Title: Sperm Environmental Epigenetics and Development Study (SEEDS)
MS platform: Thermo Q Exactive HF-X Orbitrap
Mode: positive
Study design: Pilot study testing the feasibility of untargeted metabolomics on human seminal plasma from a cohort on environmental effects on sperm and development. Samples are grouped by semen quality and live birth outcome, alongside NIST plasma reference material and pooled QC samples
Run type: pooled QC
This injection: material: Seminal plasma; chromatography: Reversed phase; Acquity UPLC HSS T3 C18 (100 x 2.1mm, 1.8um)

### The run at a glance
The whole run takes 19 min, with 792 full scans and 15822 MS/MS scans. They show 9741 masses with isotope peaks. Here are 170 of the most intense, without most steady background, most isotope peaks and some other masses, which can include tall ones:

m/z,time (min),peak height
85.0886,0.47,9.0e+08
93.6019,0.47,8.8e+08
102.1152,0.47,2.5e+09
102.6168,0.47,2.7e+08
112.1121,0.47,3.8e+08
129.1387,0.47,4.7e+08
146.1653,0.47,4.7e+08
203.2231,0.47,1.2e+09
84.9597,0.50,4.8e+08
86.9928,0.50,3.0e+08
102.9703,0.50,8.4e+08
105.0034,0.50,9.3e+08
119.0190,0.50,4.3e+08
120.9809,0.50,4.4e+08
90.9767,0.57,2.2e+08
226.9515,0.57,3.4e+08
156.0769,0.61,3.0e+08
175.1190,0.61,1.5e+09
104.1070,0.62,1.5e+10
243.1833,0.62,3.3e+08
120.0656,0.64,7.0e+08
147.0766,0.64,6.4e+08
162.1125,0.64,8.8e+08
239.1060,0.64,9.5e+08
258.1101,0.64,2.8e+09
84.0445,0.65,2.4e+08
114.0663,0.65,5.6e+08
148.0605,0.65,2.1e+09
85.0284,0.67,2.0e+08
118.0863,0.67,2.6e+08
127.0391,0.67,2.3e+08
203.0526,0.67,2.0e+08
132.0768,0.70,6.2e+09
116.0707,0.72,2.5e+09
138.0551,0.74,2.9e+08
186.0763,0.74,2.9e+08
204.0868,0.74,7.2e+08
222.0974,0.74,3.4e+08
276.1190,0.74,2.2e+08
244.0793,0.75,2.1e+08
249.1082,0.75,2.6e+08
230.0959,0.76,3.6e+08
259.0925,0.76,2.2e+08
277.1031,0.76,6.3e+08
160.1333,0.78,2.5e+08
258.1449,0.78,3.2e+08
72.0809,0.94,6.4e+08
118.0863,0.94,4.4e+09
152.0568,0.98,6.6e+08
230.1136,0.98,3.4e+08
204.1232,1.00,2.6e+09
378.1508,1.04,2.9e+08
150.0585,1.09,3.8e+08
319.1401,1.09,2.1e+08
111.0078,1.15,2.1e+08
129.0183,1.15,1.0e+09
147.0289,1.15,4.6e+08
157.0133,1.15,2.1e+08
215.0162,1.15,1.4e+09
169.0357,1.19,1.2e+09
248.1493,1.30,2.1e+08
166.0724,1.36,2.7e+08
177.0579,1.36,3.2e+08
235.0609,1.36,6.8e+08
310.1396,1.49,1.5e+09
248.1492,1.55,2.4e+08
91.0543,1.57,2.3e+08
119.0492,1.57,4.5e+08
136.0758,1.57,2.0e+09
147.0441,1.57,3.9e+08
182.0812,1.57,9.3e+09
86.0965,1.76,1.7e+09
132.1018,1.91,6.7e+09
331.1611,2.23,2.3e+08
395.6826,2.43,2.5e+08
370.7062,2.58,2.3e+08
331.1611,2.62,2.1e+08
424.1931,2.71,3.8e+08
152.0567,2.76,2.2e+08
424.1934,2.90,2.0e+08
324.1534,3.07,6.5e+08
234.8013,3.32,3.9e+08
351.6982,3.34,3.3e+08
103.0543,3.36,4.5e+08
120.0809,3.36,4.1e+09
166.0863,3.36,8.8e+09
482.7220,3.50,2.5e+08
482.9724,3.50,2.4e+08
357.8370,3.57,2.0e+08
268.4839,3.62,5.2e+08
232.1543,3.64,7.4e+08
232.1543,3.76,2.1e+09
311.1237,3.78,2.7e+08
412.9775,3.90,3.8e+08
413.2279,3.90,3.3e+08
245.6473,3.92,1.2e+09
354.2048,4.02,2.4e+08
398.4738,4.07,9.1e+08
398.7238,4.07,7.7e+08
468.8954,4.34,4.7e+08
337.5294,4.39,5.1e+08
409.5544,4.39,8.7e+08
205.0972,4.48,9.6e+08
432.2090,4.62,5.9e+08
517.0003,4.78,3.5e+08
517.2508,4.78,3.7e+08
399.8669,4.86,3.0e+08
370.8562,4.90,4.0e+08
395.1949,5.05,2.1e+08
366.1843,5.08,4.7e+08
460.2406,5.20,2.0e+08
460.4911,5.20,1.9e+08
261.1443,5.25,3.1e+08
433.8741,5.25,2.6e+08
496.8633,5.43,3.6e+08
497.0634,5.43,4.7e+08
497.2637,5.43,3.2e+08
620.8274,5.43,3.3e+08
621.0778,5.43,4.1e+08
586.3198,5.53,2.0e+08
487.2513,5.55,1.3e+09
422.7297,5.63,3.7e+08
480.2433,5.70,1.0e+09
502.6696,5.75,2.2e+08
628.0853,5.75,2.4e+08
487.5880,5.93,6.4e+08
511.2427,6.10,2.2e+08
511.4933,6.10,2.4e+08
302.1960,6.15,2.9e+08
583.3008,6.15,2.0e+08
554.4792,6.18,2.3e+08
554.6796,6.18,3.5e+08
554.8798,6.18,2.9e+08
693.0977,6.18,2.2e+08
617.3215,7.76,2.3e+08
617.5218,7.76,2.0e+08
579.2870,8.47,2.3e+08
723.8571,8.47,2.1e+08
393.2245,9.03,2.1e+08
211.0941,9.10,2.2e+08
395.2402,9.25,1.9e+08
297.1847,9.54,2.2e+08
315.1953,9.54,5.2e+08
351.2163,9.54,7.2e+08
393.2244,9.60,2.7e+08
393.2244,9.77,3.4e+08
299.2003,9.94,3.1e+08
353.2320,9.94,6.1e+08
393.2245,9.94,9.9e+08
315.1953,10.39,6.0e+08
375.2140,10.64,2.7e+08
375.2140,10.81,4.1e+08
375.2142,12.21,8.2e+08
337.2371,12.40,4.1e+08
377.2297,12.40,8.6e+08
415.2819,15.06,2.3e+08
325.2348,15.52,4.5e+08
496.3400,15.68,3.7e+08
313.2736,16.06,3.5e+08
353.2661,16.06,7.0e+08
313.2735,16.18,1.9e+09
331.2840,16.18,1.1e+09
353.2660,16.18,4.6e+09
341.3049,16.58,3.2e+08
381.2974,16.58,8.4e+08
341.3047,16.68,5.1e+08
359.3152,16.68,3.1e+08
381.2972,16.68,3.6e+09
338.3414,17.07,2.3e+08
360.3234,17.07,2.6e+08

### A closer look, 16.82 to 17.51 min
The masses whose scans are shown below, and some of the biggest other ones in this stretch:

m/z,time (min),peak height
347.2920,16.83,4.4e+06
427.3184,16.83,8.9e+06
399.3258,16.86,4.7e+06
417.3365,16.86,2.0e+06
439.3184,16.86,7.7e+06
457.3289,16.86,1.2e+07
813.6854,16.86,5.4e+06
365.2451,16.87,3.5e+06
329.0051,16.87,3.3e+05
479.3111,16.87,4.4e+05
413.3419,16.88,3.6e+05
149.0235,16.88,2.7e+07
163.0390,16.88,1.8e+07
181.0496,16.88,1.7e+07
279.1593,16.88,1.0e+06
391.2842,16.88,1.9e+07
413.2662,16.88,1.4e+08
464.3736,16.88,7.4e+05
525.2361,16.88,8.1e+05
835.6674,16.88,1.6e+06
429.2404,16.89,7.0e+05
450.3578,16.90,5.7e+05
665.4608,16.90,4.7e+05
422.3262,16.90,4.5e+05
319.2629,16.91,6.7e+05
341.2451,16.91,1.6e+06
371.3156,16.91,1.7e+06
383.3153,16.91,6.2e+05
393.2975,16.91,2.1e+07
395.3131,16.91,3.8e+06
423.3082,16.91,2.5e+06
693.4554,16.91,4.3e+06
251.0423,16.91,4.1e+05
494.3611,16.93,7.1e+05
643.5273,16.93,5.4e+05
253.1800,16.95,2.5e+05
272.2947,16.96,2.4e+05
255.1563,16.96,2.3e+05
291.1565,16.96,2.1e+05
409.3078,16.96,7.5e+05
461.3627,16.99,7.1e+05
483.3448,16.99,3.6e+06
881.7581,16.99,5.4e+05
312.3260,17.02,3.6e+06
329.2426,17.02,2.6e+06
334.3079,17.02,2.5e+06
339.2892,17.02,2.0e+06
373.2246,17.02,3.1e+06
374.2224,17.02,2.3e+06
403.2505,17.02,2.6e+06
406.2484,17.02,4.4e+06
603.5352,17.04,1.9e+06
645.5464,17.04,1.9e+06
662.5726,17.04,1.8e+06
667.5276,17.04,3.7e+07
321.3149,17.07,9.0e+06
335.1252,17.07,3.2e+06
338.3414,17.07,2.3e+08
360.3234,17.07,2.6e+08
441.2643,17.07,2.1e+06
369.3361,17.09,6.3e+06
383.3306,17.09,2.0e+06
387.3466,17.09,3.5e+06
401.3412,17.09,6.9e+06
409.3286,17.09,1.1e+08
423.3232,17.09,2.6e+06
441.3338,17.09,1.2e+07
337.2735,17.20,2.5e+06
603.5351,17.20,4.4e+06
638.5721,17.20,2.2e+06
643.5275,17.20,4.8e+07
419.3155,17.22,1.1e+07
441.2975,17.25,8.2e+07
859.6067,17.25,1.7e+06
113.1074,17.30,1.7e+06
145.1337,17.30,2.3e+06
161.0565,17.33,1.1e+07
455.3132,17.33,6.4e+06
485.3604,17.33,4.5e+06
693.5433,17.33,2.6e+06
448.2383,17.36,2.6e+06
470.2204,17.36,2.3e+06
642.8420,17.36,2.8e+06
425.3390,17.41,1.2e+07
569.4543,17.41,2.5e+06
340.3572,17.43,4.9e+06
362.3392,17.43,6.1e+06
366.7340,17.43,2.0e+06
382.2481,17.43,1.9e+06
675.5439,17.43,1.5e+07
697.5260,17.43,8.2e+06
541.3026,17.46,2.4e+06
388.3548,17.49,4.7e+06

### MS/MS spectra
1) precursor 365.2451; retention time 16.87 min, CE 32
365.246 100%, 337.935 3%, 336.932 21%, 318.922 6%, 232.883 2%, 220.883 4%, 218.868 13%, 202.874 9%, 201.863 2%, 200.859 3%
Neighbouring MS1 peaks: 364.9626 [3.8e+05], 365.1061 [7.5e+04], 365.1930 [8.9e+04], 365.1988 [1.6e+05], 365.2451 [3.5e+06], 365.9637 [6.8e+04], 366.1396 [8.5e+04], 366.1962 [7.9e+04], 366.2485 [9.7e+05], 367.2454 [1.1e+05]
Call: Ion formula C23H34NaO2+; adduct and structure open. Another ion of the same compound would help confirm this.

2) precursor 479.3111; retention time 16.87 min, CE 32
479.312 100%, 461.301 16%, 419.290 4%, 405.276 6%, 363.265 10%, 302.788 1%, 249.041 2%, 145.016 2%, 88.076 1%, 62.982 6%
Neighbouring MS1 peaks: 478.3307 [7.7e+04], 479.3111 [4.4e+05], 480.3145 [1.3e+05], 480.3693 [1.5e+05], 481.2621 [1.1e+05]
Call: Mass differences fit H2O to 461.301, C2H4O2 to 419.290. Low-mass fragments fit 88.076 C4H10NO+.

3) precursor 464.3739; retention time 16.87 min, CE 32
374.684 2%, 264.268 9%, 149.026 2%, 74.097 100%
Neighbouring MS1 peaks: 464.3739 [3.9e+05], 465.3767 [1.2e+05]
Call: Best ion formula, uncertain: C28H50NO4+. (p = 0.71).
Annotated peaks:
- 264.268: C18H34N+
- 74.097: C4H12N+

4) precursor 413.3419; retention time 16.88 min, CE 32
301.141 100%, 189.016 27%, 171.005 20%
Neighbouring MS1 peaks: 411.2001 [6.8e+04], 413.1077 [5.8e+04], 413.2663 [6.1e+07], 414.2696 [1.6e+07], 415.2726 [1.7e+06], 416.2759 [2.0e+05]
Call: Best ion formula, uncertain: C28H45O2+. Another ion of the same compound would help confirm this. The spectrum may be mixed.

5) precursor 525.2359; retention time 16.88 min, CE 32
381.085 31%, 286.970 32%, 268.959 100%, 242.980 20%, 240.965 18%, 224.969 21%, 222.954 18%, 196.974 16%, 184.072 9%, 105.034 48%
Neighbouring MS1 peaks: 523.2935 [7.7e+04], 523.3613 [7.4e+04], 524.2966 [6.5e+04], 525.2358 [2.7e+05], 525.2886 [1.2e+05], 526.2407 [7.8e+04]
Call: No confident match or formula.

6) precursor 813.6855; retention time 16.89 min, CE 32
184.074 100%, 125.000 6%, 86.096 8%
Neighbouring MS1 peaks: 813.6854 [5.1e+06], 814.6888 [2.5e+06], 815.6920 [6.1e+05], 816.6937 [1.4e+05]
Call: [M+H]+ of SM 42:2;O2, C47H93N2O6P (rule-based lipid annotation). Sum composition; the individual chains are not resolved.
Annotated peaks:
- 184.074: C5H15NO4P+
- 125.000: C2H6O4P+
- 86.096: C5H12N+

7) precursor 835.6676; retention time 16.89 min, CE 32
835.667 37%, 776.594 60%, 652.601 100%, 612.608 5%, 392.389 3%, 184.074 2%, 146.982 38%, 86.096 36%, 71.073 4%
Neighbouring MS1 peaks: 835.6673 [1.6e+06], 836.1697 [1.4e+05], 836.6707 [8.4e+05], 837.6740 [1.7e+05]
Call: Elutes with scan 6, and the two masses fit one molecule, C47H93N2O6P, as [M+H]+ there and [M+Na]+ here. [M+Na]+ of SM 42:2;O2, C47H93N2O6P. (p = 0.96).
Annotated peaks:
- 835.667: C47H93N2NaO6P+ (precursor)
- 776.594: C44H84NNaO6P+ (C3H9N lost)
- 146.982: C2H5NaO4P+
- 86.096: C5H12N+

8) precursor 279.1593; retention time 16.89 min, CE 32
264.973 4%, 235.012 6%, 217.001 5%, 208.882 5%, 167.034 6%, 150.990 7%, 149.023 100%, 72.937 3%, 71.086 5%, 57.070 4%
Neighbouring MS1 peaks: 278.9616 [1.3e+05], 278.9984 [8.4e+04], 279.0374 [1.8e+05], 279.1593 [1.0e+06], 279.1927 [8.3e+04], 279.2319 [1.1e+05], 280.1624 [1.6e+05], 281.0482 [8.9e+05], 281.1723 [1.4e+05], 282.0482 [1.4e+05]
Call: Ion formula C16H23O4+; adduct and structure open. (p = 1.00). Likely class: Benzene and substituted derivatives.
Structure candidates for C16H22O4 [M+H]+, most likely first:
- 14% Diisobutyl phthalate, CC(C)COC(=O)c1ccccc1C(=O)OCC(C)C
- 10% Octyl hydrogen phthalate, CCCCCCCCOC(=O)c1ccccc1C(=O)O
- 9% Dibutyl phthalate, CCCCOC(=O)c1ccccc1C(=O)OCCCC
- 4% 2-Methyl butyl propyl phthalate, CCCOC(=O)c1ccccc1C(=O)OCC(C)CC
- 63% none of these
Annotated peaks:
- 167.034: C8H7O4+
- 149.023: C8H5O3+
- 71.086: C5H11+

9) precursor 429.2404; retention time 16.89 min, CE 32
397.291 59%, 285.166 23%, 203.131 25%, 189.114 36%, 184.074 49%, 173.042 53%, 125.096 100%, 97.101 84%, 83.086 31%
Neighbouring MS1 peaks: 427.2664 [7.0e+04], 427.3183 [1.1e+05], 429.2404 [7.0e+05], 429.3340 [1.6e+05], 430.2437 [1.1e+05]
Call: Low-mass fragments fit 97.101 C7H13+, 83.086 C6H11+.

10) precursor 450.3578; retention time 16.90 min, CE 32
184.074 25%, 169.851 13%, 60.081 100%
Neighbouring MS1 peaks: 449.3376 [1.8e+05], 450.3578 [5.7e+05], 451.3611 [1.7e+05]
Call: Best ion formula, uncertain: C27H48NO4+. (p = 0.85).
Annotated peaks:
- 60.081: C3H10N+

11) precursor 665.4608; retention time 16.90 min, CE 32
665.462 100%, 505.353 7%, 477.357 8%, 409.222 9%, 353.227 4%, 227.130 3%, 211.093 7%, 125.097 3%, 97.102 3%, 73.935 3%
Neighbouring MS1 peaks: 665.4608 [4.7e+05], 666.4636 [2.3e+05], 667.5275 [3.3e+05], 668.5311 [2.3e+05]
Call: Best ion formula, uncertain: C36H66NaO9+.
Annotated peaks:
- 665.462: C36H66NaO9+ (precursor)
- 409.222: C20H34NaO7+
- 353.227: C27H29+
- 211.093: C9H16NaO4+
- 125.097: C8H13O+
- 97.102: C7H13+

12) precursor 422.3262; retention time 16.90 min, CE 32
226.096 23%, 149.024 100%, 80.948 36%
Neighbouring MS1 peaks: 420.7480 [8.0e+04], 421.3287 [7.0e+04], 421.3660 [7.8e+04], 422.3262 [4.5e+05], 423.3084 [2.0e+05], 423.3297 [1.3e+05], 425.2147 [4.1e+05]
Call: Ion C25H44NO4+, likely [M+NH4]+ of C25H40O4; structure open. This scan alone may not settle the call. (p = 0.87).
Annotated peaks:
- 149.024: C8H5O3+

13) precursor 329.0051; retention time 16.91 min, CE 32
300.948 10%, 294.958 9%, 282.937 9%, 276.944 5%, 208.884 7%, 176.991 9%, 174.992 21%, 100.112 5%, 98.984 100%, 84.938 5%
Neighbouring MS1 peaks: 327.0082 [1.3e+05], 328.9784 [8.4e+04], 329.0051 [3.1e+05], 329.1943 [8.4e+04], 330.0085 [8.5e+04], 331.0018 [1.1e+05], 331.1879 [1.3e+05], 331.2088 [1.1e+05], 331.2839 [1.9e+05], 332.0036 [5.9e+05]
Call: Likely inorganic or metal-containing ion. (p = 0.80)

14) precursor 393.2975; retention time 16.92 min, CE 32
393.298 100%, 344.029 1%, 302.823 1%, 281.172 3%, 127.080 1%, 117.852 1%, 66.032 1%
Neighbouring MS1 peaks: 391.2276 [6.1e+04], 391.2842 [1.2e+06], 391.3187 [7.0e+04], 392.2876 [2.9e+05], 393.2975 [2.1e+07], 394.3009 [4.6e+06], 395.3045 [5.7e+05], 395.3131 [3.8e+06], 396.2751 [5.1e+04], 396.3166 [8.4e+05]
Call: Tentatively Di(2-ethylhexyl) adipate, CCCCC(CC)COC(=O)CCCCC(=O)OCC(CC)CCCC (C22H42O4, [M+Na]+).

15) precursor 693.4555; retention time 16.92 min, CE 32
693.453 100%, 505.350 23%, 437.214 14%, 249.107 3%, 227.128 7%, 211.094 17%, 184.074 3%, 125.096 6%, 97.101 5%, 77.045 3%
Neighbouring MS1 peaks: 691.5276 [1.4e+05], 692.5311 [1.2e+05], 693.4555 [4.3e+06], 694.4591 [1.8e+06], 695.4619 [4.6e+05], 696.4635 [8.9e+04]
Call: Best ion formula, uncertain: C37H66NaO10+.
Annotated peaks:
- 693.453: C37H66NaO10+ (precursor)
- 505.350: C28H50NaO6+
- 437.214: C21H34NaO8+
- 227.128: C12H19O4+
- 211.094: C9H16NaO4+
- 125.096: C8H13O+
- 97.101: C7H13+

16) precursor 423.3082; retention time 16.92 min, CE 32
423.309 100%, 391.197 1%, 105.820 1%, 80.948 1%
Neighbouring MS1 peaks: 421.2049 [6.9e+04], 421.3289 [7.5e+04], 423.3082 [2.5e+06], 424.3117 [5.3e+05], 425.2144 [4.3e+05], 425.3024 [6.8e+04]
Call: Best ion formula, uncertain: C23H44NaO5+. Another ion of the same compound would help confirm this.

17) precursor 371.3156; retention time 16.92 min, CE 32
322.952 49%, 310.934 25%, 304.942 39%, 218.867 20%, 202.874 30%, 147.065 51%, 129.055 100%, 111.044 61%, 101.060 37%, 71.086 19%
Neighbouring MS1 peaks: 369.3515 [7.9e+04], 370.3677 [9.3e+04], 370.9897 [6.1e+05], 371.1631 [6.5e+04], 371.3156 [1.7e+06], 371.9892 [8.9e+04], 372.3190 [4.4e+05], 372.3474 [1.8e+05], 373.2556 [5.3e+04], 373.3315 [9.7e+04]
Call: Comes out with scan 14, and the two masses fit one molecule, C22H42O4, as [M+Na]+ there and [M+H]+ here. So this ion is probably C22H43O4+.
Annotated peaks:
- 147.065: C6H11O4+
- 129.055: C6H9O3+
- 111.044: C6H7O2+
- 101.060: C5H9O2+
- 71.086: C5H11+

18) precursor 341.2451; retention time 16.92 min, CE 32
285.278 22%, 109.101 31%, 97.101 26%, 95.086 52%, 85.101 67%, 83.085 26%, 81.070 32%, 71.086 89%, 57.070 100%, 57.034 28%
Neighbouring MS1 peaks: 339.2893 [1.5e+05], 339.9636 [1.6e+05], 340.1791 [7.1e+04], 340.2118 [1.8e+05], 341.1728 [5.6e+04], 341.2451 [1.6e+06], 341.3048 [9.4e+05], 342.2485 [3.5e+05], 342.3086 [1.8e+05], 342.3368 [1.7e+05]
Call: Ion formula C21H34NaO2+; adduct and structure open. Another ion of the same compound would help confirm this. (p = 0.94).
Annotated peaks:
- 109.101: C8H13+
- 97.101: C7H13+
- 95.086: C7H11+
- 85.101: C6H13+
- 83.085: C6H11+
- 81.070: C6H9+
- 71.086: C5H11+
- 57.070: C4H9+
- 57.034: C3H5O+

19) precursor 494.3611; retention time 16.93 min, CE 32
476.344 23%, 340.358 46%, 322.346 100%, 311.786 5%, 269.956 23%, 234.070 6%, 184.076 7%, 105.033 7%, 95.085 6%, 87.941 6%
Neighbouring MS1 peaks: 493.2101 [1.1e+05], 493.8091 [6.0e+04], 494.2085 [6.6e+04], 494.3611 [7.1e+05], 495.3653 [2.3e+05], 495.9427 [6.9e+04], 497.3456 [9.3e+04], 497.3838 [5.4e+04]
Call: A weak lead: LPE O-20:1, C25H52NO6P, [M+H]+. (p = 0.59).
Annotated peaks:
- 340.358: C22H46NO+
- 322.346: C22H44N+
- 105.033: C7H5O+

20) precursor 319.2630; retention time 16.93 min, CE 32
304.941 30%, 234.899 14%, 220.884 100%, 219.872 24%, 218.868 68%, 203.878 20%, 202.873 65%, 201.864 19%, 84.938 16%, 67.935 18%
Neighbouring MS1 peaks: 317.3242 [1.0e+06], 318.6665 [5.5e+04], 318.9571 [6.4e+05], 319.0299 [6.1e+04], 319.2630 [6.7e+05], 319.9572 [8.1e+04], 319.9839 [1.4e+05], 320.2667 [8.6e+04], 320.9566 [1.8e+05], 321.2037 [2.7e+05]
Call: Best ion formula, uncertain: C21H35O2+. Another ion of the same compound would help confirm this. Much of the strong signal is not assigned to this ion. The spectrum may be mixed.

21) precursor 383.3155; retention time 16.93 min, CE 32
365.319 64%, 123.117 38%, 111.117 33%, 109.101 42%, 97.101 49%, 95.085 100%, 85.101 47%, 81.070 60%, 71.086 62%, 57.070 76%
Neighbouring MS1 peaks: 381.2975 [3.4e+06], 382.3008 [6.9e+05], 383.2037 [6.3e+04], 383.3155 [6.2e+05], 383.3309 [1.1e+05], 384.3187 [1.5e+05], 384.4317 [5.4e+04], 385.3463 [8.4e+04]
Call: Low-mass fragments fit 123.117 C9H15+, 111.117 C8H15+, 109.101 C8H13+, 97.101 C7H13+, 95.085 C7H11+, 85.101 C6H13+, 81.070 C6H9+, 71.086 C5H11+, 57.070 C4H9+.

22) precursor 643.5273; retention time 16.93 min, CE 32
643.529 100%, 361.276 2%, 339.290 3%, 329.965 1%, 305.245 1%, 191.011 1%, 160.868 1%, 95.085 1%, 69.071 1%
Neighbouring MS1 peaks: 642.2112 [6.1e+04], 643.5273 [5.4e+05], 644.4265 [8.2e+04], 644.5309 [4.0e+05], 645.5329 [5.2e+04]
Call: Ion C39H72NaO5+, likely [M+Na]+ of C39H72O5; structure open. (p = 0.95). Likely class: Glycerolipids.
Annotated peaks:
- 643.529: C39H72NaO5+ (precursor)
- 339.290: C21H39O3+
- 305.245: C18H34NaO2+
- 95.085: C7H11+
- 69.071: C5H9+

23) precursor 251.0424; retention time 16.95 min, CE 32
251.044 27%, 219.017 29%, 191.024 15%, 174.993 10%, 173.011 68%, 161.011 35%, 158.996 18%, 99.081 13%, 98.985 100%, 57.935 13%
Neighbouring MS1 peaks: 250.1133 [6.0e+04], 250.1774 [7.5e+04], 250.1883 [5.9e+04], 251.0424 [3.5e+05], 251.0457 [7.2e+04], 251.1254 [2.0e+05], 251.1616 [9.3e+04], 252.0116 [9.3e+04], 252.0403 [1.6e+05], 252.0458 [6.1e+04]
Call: Low-mass fragments fit 99.081 C6H11O+. Candidate ion formulas, none certain: C8H12ClN2O5+ 0.18. The spectrum may be mixed.

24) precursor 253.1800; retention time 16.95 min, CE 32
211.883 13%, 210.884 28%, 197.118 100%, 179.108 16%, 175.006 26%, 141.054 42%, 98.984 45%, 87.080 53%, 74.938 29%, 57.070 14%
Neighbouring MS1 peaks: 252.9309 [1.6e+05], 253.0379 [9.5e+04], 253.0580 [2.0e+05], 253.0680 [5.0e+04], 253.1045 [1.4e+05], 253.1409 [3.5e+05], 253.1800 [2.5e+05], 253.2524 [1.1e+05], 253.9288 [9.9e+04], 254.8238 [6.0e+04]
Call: Ion C15H25O3+, likely [M+H]+ of C15H24O3; structure open. (p = 0.76) The spectrum may be mixed.
Annotated peaks:
- 197.118: C11H17O3+ (C4H8 lost)
- 141.054: C7H9O3+
- 87.080: C5H11O+
- 57.070: C4H9+

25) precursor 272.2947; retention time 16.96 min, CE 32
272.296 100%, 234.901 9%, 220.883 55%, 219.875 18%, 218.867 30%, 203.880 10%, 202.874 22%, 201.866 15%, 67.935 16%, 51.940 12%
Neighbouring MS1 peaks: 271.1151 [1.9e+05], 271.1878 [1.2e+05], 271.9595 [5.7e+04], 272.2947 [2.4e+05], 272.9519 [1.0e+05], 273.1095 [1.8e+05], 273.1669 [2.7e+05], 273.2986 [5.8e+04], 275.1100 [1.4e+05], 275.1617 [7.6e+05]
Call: Likely inorganic or metal-containing ion. This scan alone may not settle the call. (p = 0.78)

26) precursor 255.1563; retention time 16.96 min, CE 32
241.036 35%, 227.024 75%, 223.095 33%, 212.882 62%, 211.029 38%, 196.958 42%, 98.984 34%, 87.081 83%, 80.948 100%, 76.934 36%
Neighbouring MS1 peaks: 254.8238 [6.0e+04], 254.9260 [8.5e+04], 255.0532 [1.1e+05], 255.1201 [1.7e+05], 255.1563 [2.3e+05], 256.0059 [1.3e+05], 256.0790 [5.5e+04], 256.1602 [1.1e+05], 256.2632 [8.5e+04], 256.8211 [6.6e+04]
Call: Low-mass fragments fit 87.081 C5H11O+. The spectrum may be mixed.

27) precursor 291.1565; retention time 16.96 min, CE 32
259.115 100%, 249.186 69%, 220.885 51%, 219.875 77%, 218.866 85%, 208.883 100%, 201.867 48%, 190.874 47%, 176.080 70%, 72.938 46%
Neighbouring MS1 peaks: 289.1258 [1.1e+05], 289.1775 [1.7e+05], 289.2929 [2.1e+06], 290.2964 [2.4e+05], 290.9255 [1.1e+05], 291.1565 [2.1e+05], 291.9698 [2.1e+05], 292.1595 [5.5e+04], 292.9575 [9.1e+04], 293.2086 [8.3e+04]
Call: Likely inorganic or metal-containing ion. (p = 0.80)

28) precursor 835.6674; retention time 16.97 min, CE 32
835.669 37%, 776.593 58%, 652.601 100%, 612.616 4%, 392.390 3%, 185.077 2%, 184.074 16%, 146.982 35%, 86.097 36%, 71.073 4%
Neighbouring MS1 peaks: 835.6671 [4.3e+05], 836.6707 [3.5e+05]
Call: Comes out with scan 6, and together they fit one molecule, C47H93N2O6P, as [M+H]+ there and [M+Na]+ here. [M+Na]+ of SM 42:2;O2, C47H93N2O6P. (p = 0.95).
Annotated peaks:
- 835.669: C47H93N2NaO6P+ (precursor)
- 776.593: C44H84NNaO6P+ (C3H9N lost)
- 146.982: C2H5NaO4P+
- 86.097: C5H12N+

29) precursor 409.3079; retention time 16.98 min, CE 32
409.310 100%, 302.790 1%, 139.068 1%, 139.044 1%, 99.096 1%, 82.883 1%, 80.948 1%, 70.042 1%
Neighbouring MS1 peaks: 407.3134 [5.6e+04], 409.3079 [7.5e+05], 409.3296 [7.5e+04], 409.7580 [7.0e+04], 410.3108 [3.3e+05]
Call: Ion formula C26H42NaO2+; adduct and structure open. Another ion of the same compound would help confirm this.

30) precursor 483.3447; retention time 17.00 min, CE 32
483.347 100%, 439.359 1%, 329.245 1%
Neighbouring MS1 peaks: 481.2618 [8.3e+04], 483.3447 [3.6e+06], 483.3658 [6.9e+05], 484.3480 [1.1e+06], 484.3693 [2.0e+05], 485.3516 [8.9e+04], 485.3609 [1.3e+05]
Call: Ion formula C29H48NaO4+; adduct and structure open. Another ion of the same compound would help confirm this.

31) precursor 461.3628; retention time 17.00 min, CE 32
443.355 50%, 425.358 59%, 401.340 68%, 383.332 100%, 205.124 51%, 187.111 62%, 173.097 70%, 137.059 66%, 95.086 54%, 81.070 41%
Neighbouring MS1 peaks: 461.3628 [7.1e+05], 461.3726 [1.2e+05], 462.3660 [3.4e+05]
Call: Ion formula C29H49O4+; adduct and structure open. (p = 0.97).
Annotated peaks:
- 383.332: C27H43O+ (C2H6O3 lost)
- 187.111: C13H15O+
- 137.059: C8H9O2+
- 95.086: C7H11+
- 81.070: C6H9+

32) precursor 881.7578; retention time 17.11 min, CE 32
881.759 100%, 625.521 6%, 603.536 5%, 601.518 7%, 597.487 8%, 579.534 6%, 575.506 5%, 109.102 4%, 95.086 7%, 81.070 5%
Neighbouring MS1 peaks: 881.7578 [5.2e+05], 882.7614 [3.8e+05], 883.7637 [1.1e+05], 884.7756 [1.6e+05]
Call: Ion C55H102NaO6+, likely [M+Na]+ of C55H102O6; structure open. (p = 0.79).
Annotated peaks:
- 881.759: C55H102NaO6+ (precursor)
- 603.536: C39H71O4+
- 597.487: C37H66NaO4+
- 575.506: C37H67O4+
- 109.102: C8H13+
- 95.086: C7H11+
- 81.070: C6H9+

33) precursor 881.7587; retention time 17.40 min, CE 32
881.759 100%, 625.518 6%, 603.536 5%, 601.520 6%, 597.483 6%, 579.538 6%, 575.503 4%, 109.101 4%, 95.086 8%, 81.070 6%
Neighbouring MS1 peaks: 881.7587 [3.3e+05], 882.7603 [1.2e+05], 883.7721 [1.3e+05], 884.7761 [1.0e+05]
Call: Low-mass fragments fit 109.101 C8H13+, 95.086 C7H11+, 81.070 C6H9+.

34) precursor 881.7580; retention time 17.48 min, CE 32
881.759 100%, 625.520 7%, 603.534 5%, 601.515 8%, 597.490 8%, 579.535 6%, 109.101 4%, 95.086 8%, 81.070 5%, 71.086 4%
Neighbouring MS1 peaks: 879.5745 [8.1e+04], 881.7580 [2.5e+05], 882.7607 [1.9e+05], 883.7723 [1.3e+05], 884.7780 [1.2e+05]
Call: Low-mass fragments fit 109.101 C8H13+, 95.086 C7H11+, 81.070 C6H9+, 71.086 C5H11+.

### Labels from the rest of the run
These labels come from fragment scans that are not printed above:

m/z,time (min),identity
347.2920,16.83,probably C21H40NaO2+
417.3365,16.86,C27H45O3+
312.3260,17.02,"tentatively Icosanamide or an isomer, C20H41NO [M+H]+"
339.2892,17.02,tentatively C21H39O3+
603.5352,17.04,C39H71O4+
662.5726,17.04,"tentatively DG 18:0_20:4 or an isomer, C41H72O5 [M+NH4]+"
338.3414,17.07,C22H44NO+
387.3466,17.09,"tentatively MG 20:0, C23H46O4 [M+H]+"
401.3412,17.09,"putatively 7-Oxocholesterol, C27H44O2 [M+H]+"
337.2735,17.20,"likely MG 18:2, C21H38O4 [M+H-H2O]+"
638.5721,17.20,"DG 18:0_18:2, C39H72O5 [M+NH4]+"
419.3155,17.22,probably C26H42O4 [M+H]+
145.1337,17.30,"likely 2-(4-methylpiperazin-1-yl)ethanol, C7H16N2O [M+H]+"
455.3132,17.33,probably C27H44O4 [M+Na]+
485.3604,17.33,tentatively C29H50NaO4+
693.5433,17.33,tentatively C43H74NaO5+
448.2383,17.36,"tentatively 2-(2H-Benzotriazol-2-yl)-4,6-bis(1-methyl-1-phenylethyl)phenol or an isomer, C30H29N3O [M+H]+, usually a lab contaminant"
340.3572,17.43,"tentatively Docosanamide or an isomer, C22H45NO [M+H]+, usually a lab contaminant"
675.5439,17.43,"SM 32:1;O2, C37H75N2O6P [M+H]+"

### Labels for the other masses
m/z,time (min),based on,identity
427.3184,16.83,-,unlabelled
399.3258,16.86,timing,probably [M+H-H2O]+ of the molecule that gives 417.3365 (C27H44O3)
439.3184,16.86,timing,probably [M+Na]+ of the molecule that gives 417.3365 (C27H44O3)
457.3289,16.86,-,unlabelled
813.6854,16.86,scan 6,"SM 42:2;O2, C47H93N2O6P [M+H]+"
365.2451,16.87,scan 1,probably C23H34NaO2+
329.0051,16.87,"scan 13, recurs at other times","probably an inorganic or metal-containing ion (perhaps background, or a peak's tail)"
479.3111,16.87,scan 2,unlabelled
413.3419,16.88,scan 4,tentatively C28H45O2+ (the spectrum may be mixed)
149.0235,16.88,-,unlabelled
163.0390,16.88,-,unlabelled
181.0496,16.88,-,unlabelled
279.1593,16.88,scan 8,C16H23O4+
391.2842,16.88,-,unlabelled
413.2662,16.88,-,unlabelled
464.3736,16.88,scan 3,tentatively C28H50NO4+
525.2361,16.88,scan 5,unlabelled
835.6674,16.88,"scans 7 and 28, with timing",probably [M+Na]+ of the molecule that gives 813.6854 (SM 42:2;O2)
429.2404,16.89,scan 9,unlabelled
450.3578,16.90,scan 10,tentatively C27H48NO4+
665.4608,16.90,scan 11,tentatively C36H66NaO9+
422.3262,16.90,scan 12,probably C25H40O4 [M+NH4]+
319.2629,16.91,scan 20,tentatively C21H35O2+ (the spectrum may be mixed)
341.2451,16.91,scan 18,probably C21H34NaO2+
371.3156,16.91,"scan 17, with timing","probably [M+H]+ of the molecule that gives 393.2975 (tentatively Di(2-ethylhexyl) adipate), usually a lab contaminant"
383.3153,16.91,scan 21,unlabelled
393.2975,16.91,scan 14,"tentatively Di(2-ethylhexyl) adipate, C22H42O4 [M+Na]+, usually a lab contaminant"
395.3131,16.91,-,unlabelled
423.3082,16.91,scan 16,tentatively C23H44NaO5+
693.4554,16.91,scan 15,tentatively C37H66NaO10+
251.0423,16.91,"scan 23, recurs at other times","unlabelled (perhaps background, or a peak's tail)"
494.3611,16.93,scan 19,"tentatively LPE O-20:1, C25H52NO6P [M+H]+"
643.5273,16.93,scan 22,probably C39H72O5 [M+Na]+
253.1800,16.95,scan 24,probably C15H24O3 [M+H]+ (the spectrum may be mixed)
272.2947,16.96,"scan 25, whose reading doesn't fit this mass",unlabelled
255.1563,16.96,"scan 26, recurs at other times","unlabelled (perhaps background, or a peak's tail)"
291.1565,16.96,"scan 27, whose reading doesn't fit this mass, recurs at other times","unlabelled (perhaps background, or a peak's tail)"
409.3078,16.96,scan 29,probably C26H42NaO2+
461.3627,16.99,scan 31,C29H49O4+
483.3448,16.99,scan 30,probably C29H48NaO4+
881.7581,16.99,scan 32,probably C55H102O6 [M+Na]+
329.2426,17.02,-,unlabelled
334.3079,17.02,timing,probably [M+Na]+ of the molecule that gives 312.3260 (tentatively Icosanamide or an isomer)
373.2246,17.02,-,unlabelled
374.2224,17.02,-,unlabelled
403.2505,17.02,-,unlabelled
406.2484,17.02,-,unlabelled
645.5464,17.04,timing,probably [M+H]+ of the molecule that gives 662.5726 (tentatively DG 18:0_20:4 or an isomer)
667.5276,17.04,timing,probably [M+Na]+ of the molecule that gives 662.5726 (tentatively DG 18:0_20:4 or an isomer)
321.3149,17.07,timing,probably [M+H-NH3]+ of the molecule that gives 338.3414 (C22H43NO)
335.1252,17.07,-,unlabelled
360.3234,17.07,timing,probably [M+Na]+ of the molecule that gives 338.3414 (C22H43NO)
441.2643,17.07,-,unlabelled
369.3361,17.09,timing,probably [M+H-H2O]+ of the molecule that gives 387.3466 (tentatively MG 20:0)
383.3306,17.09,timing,probably [M+H-H2O]+ of the molecule that gives 401.3412 (putatively 7-Oxocholesterol)
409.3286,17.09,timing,probably [M+Na]+ of the molecule that gives 387.3466 (tentatively MG 20:0)
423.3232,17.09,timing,probably [M+Na]+ of the molecule that gives 401.3412 (putatively 7-Oxocholesterol)
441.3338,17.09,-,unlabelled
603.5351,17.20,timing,probably [M+H-H2O]+ of the molecule that gives 638.5721 (DG 18:0_18:2)
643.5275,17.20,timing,probably [M+Na]+ of the molecule that gives 638.5721 (DG 18:0_18:2)
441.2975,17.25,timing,probably [M+Na]+ of the molecule that gives 419.3155 (C26H42O4)
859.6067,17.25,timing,probably [2M+Na]+ of the molecule that gives 419.3155 (C26H42O4)
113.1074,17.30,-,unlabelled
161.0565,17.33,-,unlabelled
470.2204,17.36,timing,"probably [M+Na]+ of the molecule that gives 448.2383 (C30H29N3O), usually a lab contaminant"
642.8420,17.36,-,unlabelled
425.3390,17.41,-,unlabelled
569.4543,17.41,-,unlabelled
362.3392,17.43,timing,"probably [M+Na]+ of the molecule that gives 340.3572 (tentatively Docosanamide or an isomer), usually a lab contaminant"
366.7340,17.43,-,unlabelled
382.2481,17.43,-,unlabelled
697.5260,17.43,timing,probably [M+Na]+ of the molecule that gives 675.5439 (SM 32:1;O2)
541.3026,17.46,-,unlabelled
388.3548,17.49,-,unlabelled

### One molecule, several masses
- At 16.86 min, 2 masses probably come from one molecule, SM 42:2;O2 (C47H93N2O6P): 813.6854 [M+H]+ and 835.6674 [M+Na]+.
- At 16.86 min, 3 masses probably come from one molecule, C27H44O3: 417.3365 [M+H]+, 439.3184 [M+Na]+ and 399.3258 [M+H-H2O]+.
- At 16.91 min, 2 masses probably come from one molecule, tentatively Di(2-ethylhexyl) adipate (C22H42O4), usually a lab contaminant: 393.2975 [M+Na]+ and 371.3156 [M+H]+.
- At 17.02 min, 2 masses probably come from one molecule, tentatively Icosanamide or an isomer (C20H41NO): 312.3260 [M+H]+ and 334.3079 [M+Na]+.
- At 17.04 min, 3 masses probably come from one molecule, tentatively DG 18:0_20:4 or an isomer (C41H72O5): 662.5726 [M+NH4]+, 645.5464 [M+H]+ and 667.5276 [M+Na]+.
- At 17.07 min, 3 masses probably come from one molecule, C22H43NO: 338.3414 [M+H]+, 360.3234 [M+Na]+ and 321.3149 [M+H-NH3]+.
- At 17.09 min, 3 masses probably come from one molecule, putatively 7-Oxocholesterol (C27H44O2): 401.3412 [M+H]+, 423.3232 [M+Na]+ and 383.3306 [M+H-H2O]+.
- At 17.09 min, 3 masses probably come from one molecule, tentatively MG 20:0 (C23H46O4): 387.3466 [M+H]+, 409.3286 [M+Na]+ and 369.3361 [M+H-H2O]+.
- At 17.20 min, 3 masses probably come from one molecule, DG 18:0_18:2 (C39H72O5): 638.5721 [M+NH4]+, 643.5275 [M+Na]+ and 603.5351 [M+H-H2O]+.
- At 17.22 min, 3 masses probably come from one molecule, C26H42O4: 419.3155 [M+H]+, 441.2975 [M+Na]+ and 859.6067 [2M+Na]+.
- At 17.36 min, 2 masses probably come from one molecule, tentatively 2-(2H-Benzotriazol-2-yl)-4,6-bis(1-methyl-1-phenylethyl)phenol or an isomer (C30H29N3O), usually a lab contaminant: 448.2383 [M+H]+ and 470.2204 [M+Na]+.
- At 17.43 min, 2 masses probably come from one molecule, SM 32:1;O2 (C37H75N2O6P): 675.5439 [M+H]+ and 697.5260 [M+Na]+.
- At 17.43 min, 2 masses probably come from one molecule, tentatively Docosanamide or an isomer (C22H45NO), usually a lab contaminant: 340.3572 [M+H]+ and 362.3392 [M+Na]+.